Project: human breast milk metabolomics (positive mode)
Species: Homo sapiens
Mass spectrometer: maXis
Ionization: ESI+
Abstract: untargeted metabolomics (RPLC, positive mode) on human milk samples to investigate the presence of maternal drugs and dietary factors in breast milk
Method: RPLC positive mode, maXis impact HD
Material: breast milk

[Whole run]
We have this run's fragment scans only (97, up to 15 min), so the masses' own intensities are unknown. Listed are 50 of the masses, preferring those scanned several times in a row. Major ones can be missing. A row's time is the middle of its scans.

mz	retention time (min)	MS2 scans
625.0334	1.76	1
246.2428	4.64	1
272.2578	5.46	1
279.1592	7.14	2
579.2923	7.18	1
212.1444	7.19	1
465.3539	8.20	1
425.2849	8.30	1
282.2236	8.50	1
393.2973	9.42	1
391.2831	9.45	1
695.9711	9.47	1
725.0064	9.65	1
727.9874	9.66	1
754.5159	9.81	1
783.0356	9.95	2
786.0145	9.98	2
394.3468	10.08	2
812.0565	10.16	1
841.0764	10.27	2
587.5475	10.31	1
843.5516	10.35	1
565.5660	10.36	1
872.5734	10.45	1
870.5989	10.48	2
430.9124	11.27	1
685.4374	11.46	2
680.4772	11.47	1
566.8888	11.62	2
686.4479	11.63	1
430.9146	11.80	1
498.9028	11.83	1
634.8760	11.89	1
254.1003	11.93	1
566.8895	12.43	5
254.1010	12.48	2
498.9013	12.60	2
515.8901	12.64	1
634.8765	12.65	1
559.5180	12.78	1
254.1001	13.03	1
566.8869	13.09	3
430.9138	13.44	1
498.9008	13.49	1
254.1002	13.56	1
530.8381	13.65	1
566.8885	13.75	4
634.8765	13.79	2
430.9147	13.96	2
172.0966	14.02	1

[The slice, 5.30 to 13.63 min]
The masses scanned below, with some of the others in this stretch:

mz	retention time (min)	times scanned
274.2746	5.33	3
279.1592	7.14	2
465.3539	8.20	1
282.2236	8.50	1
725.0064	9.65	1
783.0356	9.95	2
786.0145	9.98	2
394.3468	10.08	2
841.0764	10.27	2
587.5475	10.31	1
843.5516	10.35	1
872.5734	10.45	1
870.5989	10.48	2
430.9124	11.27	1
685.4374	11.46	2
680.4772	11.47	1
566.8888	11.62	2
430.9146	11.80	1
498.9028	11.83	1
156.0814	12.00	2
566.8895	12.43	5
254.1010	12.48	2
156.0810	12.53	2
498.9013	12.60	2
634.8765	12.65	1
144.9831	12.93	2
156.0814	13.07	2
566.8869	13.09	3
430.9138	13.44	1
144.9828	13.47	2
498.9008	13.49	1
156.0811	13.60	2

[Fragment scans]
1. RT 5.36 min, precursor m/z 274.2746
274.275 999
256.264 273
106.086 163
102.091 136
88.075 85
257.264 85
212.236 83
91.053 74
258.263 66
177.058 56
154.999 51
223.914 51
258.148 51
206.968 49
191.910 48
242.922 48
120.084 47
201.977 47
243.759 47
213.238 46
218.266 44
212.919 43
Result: Best ion formula, uncertain: C16H36NO2+.

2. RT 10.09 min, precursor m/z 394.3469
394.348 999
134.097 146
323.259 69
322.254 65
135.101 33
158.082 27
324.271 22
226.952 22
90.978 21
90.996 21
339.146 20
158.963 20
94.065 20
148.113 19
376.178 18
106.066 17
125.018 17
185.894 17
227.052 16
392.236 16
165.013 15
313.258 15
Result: Best ion formula, uncertain: C28H44N+. (p = 0.57). Class: Benzene and substituted derivatives.
Annotated peaks:
  394.348 C28H44N+ precursor
  324.271 C23H34N+ (C5H10 lost)
  322.254 C23H32N+ (C5H12 lost)
  148.113 C10H14N+
  134.097 C9H12N+
  106.066 C7H8N+
  94.065 C6H8N+
Ranked candidates for C28H43N [M+H]+:
  DODPA, CC(C)(C)CC(C)(C)c1ccc(Nc2ccc(C(C)(C)CC(C)(C)C)cc2)cc1 (21%)
  not listed (79%)

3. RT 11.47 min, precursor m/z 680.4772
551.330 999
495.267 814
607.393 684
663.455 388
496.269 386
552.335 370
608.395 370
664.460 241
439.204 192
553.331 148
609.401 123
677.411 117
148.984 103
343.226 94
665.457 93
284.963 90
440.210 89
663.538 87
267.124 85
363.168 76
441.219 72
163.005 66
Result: Tentatively Tris(2,4-di-tert-butylphenyl)phosphate, CC(C)(C)c1ccc(OP(=O)(Oc2ccc(C(C)(C)C)cc2C(C)(C)C)Oc2ccc(C(C)(C)C)cc2C(C)(C)C)c(C(C)(C)C)c1 (C42H63O4P, [M+NH4]+). (p = 0.57). Class: Organic phosphoric acids and derivatives.
Annotated peaks:
  663.455 C42H64O4P+ (NH3 lost)
  607.393 C38H56O4P+ (C4H11N lost)
  551.330 C34H48O4P+
  495.267 C30H40O4P+
  441.219 C26H34O4P+
  439.204 C26H32O4P+
Ranked candidates for C42H63O4P [M+NH4]+:
  Tris(2,4-di-tert-butylphenyl)phosphate, CC(C)(C)c1ccc(OP(=O)(Oc2ccc(C(C)(C)C)cc2C(C)(C)C)Oc2ccc(C(C)(C)C)cc2C(C)(C)C)c(C(C)(C)C)c1 (57%)
  not listed (43%)

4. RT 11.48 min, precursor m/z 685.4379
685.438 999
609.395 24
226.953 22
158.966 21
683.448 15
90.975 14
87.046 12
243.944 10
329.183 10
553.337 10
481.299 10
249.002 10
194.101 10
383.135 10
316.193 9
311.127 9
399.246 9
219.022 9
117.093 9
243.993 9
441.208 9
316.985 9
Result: Comes out with scan 3, and the two masses fit one molecule, C42H63O4P, as [M+NH4]+ there and [M+Na]+ here. The ion is then C42H63NaO4P+.

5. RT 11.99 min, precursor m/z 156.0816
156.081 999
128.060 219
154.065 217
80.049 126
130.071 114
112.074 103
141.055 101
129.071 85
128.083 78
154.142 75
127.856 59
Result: Best ion formula, uncertain: C11H10N+. This scan alone may not settle the call.

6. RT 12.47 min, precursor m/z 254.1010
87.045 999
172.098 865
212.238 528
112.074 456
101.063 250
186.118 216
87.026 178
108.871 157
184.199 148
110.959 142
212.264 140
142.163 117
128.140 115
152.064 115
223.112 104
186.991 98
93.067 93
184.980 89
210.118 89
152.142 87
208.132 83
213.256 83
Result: Tentatively 2-[acetyl(2-acetyloxyethyl)amino]ethyl acetate, CC(=O)OCCN(CCOC(C)=O)C(C)=O (C10H17NO5, [M+Na]+). This scan alone may not settle the call. (p = 0.59).
Annotated peaks:
  172.098 C8H14NO3+ (C2H3NaO2 lost)
  112.074 C4H11NNaO+
  87.045 C4H7O2+
Ranked candidates for C10H17NO5 [M+Na]+:
  2-[acetyl(2-acetyloxyethyl)amino]ethyl acetate, CC(=O)OCCN(CCOC(C)=O)C(C)=O (59%)
  not listed (41%)

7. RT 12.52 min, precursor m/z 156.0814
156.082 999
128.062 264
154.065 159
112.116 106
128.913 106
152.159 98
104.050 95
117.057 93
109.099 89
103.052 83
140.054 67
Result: Ion C11H10N+, likely [M+H]+ of C11H9N; structure open.

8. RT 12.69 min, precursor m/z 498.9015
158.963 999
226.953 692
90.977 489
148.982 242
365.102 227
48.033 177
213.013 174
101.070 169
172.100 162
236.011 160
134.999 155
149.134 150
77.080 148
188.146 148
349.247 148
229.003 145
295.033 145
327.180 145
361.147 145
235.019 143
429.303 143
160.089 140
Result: Fragments with one fitting formula: 149.134 C11H17+, 101.070 C4H9N2O+.

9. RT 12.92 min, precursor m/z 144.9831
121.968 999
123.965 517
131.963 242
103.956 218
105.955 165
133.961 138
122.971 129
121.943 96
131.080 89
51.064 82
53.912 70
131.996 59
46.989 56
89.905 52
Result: Reads as inorganic or metal-containing ion. (p = 0.80)

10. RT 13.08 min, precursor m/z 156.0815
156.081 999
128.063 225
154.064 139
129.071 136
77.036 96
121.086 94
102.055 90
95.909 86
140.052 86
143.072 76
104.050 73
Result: Ion C11H10N+, likely [M+H]+ of C11H9N; structure open.

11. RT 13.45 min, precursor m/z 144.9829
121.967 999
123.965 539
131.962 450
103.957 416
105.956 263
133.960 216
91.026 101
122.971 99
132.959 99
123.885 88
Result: Reads as inorganic or metal-containing ion. (p = 0.80)

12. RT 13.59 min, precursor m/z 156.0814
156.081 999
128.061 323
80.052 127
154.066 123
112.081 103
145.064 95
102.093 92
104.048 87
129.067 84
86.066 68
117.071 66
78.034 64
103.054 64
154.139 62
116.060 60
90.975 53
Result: Ion C11H10N+, likely [M+H]+ of C11H9N; structure open.

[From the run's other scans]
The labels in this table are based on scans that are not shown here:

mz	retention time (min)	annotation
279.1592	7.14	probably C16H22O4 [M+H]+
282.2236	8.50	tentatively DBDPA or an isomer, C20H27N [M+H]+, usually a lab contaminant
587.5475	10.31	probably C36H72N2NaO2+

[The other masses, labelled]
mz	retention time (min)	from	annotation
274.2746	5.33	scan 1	tentatively C16H36NO2+
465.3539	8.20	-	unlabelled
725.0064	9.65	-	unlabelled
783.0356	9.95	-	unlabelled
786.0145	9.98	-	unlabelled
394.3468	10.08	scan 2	tentatively C28H44N+
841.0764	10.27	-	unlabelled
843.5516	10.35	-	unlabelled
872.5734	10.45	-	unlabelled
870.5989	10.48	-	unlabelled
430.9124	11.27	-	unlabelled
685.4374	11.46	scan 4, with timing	probably [M+Na]+ of the molecule that gives 680.4772 (tentatively Tris(2,4-di-tert-butylphenyl)phosphate), usually a lab contaminant
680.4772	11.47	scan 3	tentatively Tris(2,4-di-tert-butylphenyl)phosphate, C42H63O4P [M+NH4]+, usually a lab contaminant
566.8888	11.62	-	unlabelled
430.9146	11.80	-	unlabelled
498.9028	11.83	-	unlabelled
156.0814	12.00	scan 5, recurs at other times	tentatively C11H10N+ (perhaps background, or a peak's tail)
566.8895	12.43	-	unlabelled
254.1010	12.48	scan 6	tentatively 2-[acetyl(2-acetyloxyethyl)amino]ethyl acetate, C10H17NO5 [M+Na]+, usually a lab contaminant
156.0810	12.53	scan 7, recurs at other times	probably C11H9N [M+H]+ (perhaps background, or a peak's tail)
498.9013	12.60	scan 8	unlabelled
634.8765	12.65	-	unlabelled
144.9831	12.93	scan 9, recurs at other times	probably an inorganic or metal-containing ion (perhaps background, or a peak's tail)
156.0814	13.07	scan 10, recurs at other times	probably C11H9N [M+H]+ (perhaps background, or a peak's tail)
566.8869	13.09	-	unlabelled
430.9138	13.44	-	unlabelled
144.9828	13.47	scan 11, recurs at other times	probably an inorganic or metal-containing ion (perhaps background, or a peak's tail)
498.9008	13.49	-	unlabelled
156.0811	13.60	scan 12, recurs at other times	probably C11H9N [M+H]+ (perhaps background, or a peak's tail)

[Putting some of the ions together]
- At 11.47 min, 2 masses probably come from one molecule, tentatively Tris(2,4-di-tert-butylphenyl)phosphate (C42H63O4P), usually a lab contaminant: 680.4772 [M+NH4]+ and 685.4374 [M+Na]+.